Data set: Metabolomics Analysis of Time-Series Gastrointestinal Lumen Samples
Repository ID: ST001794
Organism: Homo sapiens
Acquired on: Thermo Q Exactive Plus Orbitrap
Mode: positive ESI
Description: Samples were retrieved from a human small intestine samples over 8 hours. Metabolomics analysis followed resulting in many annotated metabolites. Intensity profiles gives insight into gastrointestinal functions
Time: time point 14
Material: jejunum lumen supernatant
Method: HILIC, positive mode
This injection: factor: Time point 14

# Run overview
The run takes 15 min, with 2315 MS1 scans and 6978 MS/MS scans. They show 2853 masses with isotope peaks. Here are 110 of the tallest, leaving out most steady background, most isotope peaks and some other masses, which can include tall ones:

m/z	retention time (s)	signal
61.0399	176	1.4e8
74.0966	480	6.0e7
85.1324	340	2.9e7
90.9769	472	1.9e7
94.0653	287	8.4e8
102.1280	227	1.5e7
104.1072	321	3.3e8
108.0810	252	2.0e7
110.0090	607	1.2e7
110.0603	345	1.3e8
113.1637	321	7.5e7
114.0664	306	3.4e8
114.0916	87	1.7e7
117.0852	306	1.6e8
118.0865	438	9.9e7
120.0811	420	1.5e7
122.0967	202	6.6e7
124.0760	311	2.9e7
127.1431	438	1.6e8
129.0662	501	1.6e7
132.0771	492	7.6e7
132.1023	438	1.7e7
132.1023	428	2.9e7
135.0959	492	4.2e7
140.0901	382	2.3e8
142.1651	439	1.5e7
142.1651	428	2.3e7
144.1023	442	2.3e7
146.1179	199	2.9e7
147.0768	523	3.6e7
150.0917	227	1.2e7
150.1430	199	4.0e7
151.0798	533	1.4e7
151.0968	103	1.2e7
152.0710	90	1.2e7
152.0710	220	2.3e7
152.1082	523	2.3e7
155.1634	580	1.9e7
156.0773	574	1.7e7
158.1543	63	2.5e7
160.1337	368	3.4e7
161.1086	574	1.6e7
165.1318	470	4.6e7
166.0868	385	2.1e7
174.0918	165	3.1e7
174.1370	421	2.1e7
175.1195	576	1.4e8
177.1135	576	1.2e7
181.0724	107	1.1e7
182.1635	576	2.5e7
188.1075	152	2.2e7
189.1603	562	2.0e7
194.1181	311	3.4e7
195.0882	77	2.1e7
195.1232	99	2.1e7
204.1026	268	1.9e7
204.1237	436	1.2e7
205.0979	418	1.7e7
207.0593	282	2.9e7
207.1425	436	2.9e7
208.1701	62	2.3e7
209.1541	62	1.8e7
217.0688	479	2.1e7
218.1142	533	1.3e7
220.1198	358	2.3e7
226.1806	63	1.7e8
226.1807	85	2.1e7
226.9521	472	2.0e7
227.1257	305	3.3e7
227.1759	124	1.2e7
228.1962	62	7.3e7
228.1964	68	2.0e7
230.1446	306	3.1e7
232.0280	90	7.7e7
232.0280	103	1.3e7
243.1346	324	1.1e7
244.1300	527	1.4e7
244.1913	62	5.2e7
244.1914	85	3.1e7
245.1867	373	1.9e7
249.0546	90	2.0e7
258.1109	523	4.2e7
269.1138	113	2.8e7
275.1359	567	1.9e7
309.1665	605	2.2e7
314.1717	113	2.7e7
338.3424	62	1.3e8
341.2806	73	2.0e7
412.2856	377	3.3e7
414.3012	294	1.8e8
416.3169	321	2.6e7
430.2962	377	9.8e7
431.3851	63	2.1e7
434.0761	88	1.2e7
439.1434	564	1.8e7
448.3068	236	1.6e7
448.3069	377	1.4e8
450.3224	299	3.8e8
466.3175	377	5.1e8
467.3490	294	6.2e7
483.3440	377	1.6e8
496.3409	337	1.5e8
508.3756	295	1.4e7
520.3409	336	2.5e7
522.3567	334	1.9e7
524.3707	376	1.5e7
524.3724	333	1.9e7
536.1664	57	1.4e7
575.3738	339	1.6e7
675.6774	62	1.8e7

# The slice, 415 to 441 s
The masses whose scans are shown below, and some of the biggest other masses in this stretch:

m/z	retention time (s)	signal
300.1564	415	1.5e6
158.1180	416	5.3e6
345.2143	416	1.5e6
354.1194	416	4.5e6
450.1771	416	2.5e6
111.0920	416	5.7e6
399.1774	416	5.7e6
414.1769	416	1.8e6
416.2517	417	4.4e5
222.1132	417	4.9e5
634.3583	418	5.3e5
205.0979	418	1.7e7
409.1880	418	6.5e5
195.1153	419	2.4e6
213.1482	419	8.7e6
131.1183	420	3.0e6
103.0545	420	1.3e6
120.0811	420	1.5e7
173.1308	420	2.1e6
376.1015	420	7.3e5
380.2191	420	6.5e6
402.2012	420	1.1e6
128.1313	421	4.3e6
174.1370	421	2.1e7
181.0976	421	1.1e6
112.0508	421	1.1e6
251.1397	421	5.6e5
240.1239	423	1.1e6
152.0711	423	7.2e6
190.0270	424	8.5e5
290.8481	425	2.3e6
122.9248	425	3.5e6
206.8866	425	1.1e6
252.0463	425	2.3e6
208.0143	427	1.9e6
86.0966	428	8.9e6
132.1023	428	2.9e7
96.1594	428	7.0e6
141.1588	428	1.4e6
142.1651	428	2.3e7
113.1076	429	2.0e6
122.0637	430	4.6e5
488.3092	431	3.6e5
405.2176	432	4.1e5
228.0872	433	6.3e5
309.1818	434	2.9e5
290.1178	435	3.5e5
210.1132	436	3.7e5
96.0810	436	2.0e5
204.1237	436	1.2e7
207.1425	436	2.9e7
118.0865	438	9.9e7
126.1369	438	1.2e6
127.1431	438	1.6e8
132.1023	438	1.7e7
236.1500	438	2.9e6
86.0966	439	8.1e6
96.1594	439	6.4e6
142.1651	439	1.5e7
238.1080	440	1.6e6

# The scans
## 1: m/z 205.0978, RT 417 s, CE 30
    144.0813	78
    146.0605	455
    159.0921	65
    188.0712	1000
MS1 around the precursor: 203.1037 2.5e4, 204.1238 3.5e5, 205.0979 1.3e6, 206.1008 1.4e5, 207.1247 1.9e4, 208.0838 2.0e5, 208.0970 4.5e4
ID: [M+H]+, C11H12N2O2, NC(Cc1c[nH]c2ccccc12)C(=O)O, Tryptophan [level 2] The spectrum does not separate it from O=C(O)CNCc1c[nH]c2ccccc12. Compound class: Organoheterocyclic compounds / Indoles and derivatives.
Peaks: 144.0813 = C10H10N+ loss of CH3NO2 | 146.0605 = C9H8NO+ loss of C2H5NO | 159.0921 = C10H11N2+ loss of CH2O2 | 188.0712 = C11H10NO2+ loss of NH3

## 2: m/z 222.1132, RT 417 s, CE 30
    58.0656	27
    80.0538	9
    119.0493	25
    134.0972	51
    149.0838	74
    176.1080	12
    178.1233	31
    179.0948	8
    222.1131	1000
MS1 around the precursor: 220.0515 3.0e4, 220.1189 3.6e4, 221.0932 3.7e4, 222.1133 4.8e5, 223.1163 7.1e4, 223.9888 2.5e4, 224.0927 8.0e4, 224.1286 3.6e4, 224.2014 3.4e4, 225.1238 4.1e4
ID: Ion formula probably C12H16NO3+.
Peaks: 58.0656 = C3H8N+ | 119.0493 = C8H7O+ | 134.0972 = C9H12N+ loss of C3H4O3 | 149.0838 = C9H11NO+• | 176.1080 = C11H14NO+ loss of CH2O2 | 178.1233 = C11H16NO+ loss of CO2 | 179.0948 = C10H13NO2+• | 222.1131 = C12H16NO3+ precursor

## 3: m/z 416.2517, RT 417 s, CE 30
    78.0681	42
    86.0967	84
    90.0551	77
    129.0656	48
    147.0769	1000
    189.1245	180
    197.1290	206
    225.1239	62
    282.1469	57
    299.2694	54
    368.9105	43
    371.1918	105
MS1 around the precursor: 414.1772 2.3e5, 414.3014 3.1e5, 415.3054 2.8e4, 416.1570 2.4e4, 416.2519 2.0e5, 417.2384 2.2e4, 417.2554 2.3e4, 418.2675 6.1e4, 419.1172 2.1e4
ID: Fragments with one fitting formula: 147.0769 C5H11N2O3+, 90.0551 C3H8NO2+, 86.0967 C5H12N+. Ranked ion formulas (unconfirmed): C18H34N5O6+ 0.17. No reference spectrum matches.

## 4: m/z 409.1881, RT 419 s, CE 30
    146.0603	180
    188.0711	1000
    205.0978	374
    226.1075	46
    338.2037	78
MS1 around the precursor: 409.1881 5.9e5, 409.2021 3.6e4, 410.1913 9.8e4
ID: Appears at about the same time as scan 1, and together they fit one molecule, C11H12N2O2, as [M+H]+ there and [2M+H]+ here. So this ion is probably C22H25N4O4+.
Peaks: 146.0603 = C9H8NO+ | 188.0711 = C11H10NO2+ | 205.0978 = C11H13N2O2+ | 226.1075 = C11H16NO4+

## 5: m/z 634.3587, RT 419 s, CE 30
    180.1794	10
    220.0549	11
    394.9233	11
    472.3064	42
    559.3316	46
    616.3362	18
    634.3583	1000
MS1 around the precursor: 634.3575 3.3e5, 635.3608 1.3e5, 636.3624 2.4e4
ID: Ion formula probably C32H53NNaO10+.

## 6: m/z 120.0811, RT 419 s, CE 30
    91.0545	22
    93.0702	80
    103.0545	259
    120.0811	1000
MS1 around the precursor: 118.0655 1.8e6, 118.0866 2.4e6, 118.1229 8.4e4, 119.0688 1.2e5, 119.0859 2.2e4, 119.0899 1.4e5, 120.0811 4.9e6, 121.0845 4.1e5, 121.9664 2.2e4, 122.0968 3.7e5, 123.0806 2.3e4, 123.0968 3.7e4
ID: Composition C8H10N+; not identified further.
Peaks: 91.0545 = C7H7+ loss of CH3N | 93.0702 = C7H9+ loss of HCN | 103.0545 = C8H7+ loss of NH3 | 120.0811 = C8H10N+ precursor

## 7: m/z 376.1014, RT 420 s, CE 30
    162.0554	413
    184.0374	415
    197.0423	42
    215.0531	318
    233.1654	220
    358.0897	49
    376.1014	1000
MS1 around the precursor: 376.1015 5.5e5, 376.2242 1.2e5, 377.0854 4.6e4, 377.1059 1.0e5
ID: [M+Na]+ of C16H19NO8; a weak lead is Nc1cc(C=CC(=O)OC2CC(O)(C(=O)O)CC(O)C2O)ccc1O or something close to it. Likely class: Organooxygen compounds.
Possible structures for C16H19NO8 [M+Na]+ (probability): Nc1cc(C=CC(=O)OC2CC(O)(C(=O)O)CC(O)C2O)ccc1O (42%) | Nc1ccc(C=CC(=O)OC2CC(O)(C(=O)O)CC(O)C2O)cc1O (14%) | Nc1cc(C=CC(=O)OC2C(O)CC(O)(C(=O)O)CC2O)ccc1O (6%) | something else (38%)
Peaks: 162.0554 = C9H8NO2+ | 184.0374 = C9H7NNaO2+ | 197.0423 = C7H10NaO5+ | 215.0531 = C7H12NaO6+ | 358.0897 = C16H17NNaO7+ loss of H2O | 376.1014 = C16H19NNaO8+ precursor

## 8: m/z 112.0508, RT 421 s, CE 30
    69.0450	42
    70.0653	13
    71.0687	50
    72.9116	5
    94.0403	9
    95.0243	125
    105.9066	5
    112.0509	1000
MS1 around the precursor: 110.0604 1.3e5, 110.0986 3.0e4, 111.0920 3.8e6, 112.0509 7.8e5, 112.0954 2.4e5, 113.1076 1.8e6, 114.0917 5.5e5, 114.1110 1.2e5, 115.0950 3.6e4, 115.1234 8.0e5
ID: C4H6N3O+; most likely C4H5N3O as [M+H]+. No structure assigned. Likely class: Diazines.
Possible structures for C4H5N3O [M+H]+ (probability): Cytosine, N=c1ccnc(O)[nH]1 (32%) | Isocytosine, Nc1nc(=O)cc[nH]1 (6%) | something else (62%)
Peaks: 69.0450 = C3H5N2+ loss of HNCO | 94.0403 = C4H4N3+ loss of H2O | 95.0243 = C4H3N2O+ loss of NH3 | 112.0509 = C4H6N3O+ precursor

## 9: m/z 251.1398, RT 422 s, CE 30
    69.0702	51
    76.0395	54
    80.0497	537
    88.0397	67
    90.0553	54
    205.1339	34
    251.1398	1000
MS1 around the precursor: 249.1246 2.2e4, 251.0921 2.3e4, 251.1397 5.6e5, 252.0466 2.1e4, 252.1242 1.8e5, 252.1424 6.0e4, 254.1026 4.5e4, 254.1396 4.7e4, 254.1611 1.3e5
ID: Composition C13H19N2O3+; not identified further. Likely class: Carboxylic acids and derivatives.
Possible structures for C13H19N2O3 [M]+ (probability): O=C(O)CNC(=O)CCCCC[n+]1ccccc1 (in silico) (17%) | something else (83%)
Peaks: 69.0702 = C5H9+ | 76.0395 = C2H6NO2+ | 80.0497 = C5H6N+ | 88.0397 = C3H6NO2+ | 90.0553 = C3H8NO2+ | 205.1339 = C12H17N2O+ loss of CH2O2 | 251.1398 = C13H19N2O3+ precursor

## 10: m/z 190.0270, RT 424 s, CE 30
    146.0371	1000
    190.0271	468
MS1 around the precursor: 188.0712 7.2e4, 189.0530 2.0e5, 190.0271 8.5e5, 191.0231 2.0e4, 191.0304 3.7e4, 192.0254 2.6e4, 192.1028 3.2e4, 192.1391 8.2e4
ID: Composition C8H9KNO2+; not identified further. Another ion of the same compound would help confirm this.
Peaks: 146.0371 = C7H9KN+ loss of CO2 | 190.0271 = C8H9KNO2+ precursor

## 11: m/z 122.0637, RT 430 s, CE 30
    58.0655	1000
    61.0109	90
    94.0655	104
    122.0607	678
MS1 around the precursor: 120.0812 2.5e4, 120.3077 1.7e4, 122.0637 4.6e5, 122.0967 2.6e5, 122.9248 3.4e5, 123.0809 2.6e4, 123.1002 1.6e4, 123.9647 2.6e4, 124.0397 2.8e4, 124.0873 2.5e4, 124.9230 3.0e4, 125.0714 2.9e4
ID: C4H12NOS+; most likely C4H11NOS as [M+H]+. No structure assigned.
Peaks: 58.0655 = C3H8N+ loss of CH4OS | 61.0109 = C2H5S+ loss of C2H7NO

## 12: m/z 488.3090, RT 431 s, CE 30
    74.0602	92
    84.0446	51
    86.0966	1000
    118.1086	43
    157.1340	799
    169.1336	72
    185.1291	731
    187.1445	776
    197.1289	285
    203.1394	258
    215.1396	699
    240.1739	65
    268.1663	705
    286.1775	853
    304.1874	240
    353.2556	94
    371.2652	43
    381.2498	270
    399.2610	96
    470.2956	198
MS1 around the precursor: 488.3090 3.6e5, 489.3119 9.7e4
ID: C22H42N5O7+; most likely C22H41N5O7 as [M+H]+. No structure assigned. Likely class: Carboxylic acids and derivatives.
Possible structures for C22H41N5O7 [M+H]+ (probability): CC(C)CC(NC(=O)C(C)N)C(=O)NC(C(=O)NC(CC(C)C)C(=O)NC(C)C(=O)O)C(C)O (in silico) (12%) | something else (88%)
Peaks: 74.0602 = C3H8NO+ | 84.0446 = C4H6NO+ | 86.0966 = C5H12N+ | 157.1340 = C8H17N2O+ | 169.1336 = C9H17N2O+ | 185.1291 = C9H17N2O2+ | 187.1445 = C9H19N2O2+ | 197.1289 = C10H17N2O2+ | 203.1394 = C9H19N2O3+ | 215.1396 = C10H19N2O3+ | 268.1663 = C13H22N3O3+ | 286.1775 = C13H24N3O4+ | 304.1874 = C13H26N3O5+ | 353.2556 = C18H33N4O3+ | 371.2652 = C18H35N4O4+ | 381.2498 = C19H33N4O4+ | 399.2610 = C19H35N4O5+ loss of C3H7NO2

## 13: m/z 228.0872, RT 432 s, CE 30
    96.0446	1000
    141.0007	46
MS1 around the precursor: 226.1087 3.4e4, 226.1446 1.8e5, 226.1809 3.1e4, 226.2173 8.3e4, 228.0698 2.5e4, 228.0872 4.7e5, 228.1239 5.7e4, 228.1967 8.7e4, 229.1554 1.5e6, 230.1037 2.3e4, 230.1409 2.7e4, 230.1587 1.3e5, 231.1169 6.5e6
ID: Composition C10H14NO5+; not identified further.
Peaks: 96.0446 = C5H6NO+

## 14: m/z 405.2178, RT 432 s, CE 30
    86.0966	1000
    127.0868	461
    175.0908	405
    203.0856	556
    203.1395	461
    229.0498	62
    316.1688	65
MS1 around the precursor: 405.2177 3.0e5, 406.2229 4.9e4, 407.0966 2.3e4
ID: C17H33N4O5S+; most likely C17H32N4O5S as [M+H]+. No structure assigned. Likely class: Polypeptides.
Peaks: 86.0966 = C5H12N+ | 127.0868 = C6H11N2O+ | 175.0908 = C7H15N2OS+ | 203.1395 = C9H19N2O3+ | 316.1688 = C14H26N3O3S+ loss of C3H7NO2

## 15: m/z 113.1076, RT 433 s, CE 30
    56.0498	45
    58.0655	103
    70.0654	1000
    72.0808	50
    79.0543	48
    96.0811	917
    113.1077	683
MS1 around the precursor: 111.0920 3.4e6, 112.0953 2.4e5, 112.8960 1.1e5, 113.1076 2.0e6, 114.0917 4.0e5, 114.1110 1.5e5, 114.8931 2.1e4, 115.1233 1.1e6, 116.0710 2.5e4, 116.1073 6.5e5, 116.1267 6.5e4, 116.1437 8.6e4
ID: Composition C6H13N2+; not identified further.
Peaks: 56.0498 = C3H6N+ loss of C3H7N | 58.0655 = C3H8N+ loss of C3H5N | 70.0654 = C4H8N+ loss of C2H5N | 72.0808 = C4H10N+ loss of C2H3N | 96.0811 = C6H10N+ loss of NH3 | 113.1077 = C6H13N2+ precursor

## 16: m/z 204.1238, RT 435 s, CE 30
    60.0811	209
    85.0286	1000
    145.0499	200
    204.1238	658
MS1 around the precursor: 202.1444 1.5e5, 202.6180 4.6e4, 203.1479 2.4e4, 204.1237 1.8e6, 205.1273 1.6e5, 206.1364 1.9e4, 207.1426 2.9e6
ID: Composition C9H18NO4+; not identified further. Likely class: Carboxylic acids and derivatives.
Peaks: 60.0811 = C3H10N+ | 85.0286 = C4H5O2+ | 145.0499 = C6H9O4+ loss of C3H9N | 204.1238 = C9H18NO4+ precursor

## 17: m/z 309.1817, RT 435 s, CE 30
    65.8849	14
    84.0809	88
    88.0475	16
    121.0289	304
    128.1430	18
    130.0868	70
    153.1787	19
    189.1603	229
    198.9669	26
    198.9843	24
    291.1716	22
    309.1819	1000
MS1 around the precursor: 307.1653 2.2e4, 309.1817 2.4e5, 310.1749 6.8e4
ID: Composition C16H25N2O4+; not identified further. Likely class: Benzene and substituted derivatives.
Peaks: 84.0809 = C5H10N+ | 121.0289 = C7H5O2+ | 128.1430 = C8H18N+ | 130.0868 = C6H12NO2+ | 189.1603 = C9H21N2O2+ | 291.1716 = C16H23N2O3+ loss of H2O | 309.1819 = C16H25N2O4+ precursor

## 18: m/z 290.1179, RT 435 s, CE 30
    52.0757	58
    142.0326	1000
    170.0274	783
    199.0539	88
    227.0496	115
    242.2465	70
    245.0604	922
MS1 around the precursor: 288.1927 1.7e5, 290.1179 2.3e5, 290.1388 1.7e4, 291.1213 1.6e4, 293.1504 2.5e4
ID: C11H20N3O4S+ fits the precursor's mass; [M+H]+ of C11H19N3O4S. Structure not assigned.
Peaks: 142.0326 = C6H8NOS+ | 170.0274 = C7H8NO2S+ | 199.0539 = C8H11N2O2S+ loss of C3H9NO2 | 227.0496 = C9H11N2O3S+ | 245.0604 = C9H13N2O4S+ loss of C2H7N

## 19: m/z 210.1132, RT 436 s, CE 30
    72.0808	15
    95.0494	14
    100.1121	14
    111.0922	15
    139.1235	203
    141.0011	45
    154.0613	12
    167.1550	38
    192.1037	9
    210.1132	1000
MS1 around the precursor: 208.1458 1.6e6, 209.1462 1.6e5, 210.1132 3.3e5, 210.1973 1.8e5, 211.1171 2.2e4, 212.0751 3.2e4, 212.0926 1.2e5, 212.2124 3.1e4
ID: Composition C11H16NO3+; not identified further. Another ion of the same compound would help confirm this.

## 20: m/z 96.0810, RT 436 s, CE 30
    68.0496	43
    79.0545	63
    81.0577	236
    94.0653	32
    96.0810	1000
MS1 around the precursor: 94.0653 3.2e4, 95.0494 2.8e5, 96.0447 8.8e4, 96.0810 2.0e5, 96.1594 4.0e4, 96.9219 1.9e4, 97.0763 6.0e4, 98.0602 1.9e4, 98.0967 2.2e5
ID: C6H10N+; most likely C6H9N as [M+H]+. No structure assigned.
Possible structures for C6H9N [M+H]+ (probability): 2,5-Dimethyl-1H-pyrrole, Cc1ccc(C)[nH]1 (47%) | 2,4-dimethyl-1H-pyrrole, Cc1c[nH]c(C)c1 (6%) | 2,3-dimethyl-1H-pyrrole, Cc1cc[nH]c1C (5%) | 3,4-dimethyl-1H-pyrrole, Cc1c[nH]cc1C (3%) | something else (39%)
Peaks: 68.0496 = C4H6N+ loss of C2H4 | 79.0545 = C6H7+ loss of NH3 | 96.0810 = C6H10N+ precursor

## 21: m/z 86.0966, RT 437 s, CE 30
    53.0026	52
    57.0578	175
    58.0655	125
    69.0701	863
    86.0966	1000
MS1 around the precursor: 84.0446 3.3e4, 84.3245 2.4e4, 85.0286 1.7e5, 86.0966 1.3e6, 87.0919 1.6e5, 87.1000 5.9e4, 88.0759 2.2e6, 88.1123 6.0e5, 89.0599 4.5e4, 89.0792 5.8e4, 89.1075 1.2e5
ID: Composition C5H12N+; not identified further.
Peaks: 58.0655 = C3H8N+ loss of C2H4 | 69.0701 = C5H9+ loss of NH3 | 86.0966 = C5H12N+ precursor

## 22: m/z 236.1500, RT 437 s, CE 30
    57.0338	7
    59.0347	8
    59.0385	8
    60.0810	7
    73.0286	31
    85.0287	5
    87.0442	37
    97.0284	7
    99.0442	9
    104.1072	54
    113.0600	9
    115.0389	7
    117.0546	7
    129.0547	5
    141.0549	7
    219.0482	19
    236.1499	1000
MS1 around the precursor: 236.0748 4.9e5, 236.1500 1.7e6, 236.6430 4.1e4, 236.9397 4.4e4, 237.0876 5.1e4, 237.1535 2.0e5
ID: Ion formula probably C10H22NO5+. Likely class: Organonitrogen compounds.
Peaks: 57.0338 = C3H5O+ | 60.0810 = C3H10N+ | 73.0286 = C3H5O2+ | 85.0287 = C4H5O2+ | 87.0442 = C4H7O2+ | 97.0284 = C5H5O2+ | 99.0442 = C5H7O2+ | 104.1072 = C5H14NO+ | 113.0600 = C6H9O2+ | 115.0389 = C5H7O3+ | 117.0546 = C5H9O3+ | 129.0547 = C6H9O3+ | 141.0549 = C7H9O3+ | 236.1499 = C10H22NO5+ precursor

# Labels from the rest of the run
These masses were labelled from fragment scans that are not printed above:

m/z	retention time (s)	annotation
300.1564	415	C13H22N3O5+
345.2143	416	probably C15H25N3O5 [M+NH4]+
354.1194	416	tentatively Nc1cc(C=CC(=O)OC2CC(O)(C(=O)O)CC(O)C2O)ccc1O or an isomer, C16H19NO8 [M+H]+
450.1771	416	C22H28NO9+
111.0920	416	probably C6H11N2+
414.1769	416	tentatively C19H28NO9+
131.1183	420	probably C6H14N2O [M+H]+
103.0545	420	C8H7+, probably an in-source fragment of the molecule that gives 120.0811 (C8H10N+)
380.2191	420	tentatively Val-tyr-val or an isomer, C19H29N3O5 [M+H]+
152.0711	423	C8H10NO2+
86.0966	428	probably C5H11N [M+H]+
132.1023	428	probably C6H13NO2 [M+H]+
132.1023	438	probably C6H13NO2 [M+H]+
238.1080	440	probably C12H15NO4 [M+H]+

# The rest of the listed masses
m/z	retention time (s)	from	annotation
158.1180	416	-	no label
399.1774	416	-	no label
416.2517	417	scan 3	no label
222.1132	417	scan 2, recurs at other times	tentatively C12H16NO3+ (perhaps background, or a peak's tail)
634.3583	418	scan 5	tentatively C32H53NNaO10+
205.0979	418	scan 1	putatively Tryptophan or an isomer, C11H12N2O2 [M+H]+
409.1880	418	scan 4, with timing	probably [2M+H]+ of the molecule that gives 205.0979 (putatively Tryptophan or an isomer)
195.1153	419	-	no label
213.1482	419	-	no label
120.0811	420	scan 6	C8H10N+
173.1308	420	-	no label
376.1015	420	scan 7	tentatively Nc1cc(C=CC(=O)OC2CC(O)(C(=O)O)CC(O)C2O)ccc1O or an isomer, C16H19NO8 [M+Na]+
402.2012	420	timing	probably [M+Na]+ of the molecule that gives 380.2191 (tentatively Val-tyr-val or an isomer)
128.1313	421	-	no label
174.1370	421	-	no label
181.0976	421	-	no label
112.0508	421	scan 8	probably C4H5N3O [M+H]+
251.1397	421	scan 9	C13H19N2O3+
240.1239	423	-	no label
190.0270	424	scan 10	probably C8H9KNO2+
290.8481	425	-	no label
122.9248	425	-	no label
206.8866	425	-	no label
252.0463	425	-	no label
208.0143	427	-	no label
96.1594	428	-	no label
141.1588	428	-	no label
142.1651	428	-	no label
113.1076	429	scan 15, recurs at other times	C6H13N2+ (perhaps background, or a peak's tail)
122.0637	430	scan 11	probably C4H11NOS [M+H]+
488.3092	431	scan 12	probably C22H41N5O7 [M+H]+
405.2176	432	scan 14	probably C17H32N4O5S [M+H]+
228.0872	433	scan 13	C10H14NO5+
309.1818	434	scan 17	C16H25N2O4+
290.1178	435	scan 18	probably C11H19N3O4S [M+H]+
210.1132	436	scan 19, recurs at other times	probably C11H16NO3+ (perhaps background, or a peak's tail)
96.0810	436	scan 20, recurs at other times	probably C6H9N [M+H]+ (perhaps background, or a peak's tail)
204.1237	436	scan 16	C9H18NO4+
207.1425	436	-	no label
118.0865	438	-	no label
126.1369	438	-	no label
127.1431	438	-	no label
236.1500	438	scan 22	tentatively C10H22NO5+
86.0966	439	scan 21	C5H12N+
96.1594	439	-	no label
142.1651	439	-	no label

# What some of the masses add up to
- At 418 s, 2 masses probably come from one molecule, putatively Tryptophan or an isomer (C11H12N2O2): 205.0979 [M+H]+ and 409.1880 [2M+H]+.
- At 420 s, 2 masses probably come from one molecule, tentatively Val-tyr-val or an isomer (C19H29N3O5): 380.2191 [M+H]+ and 402.2012 [M+Na]+.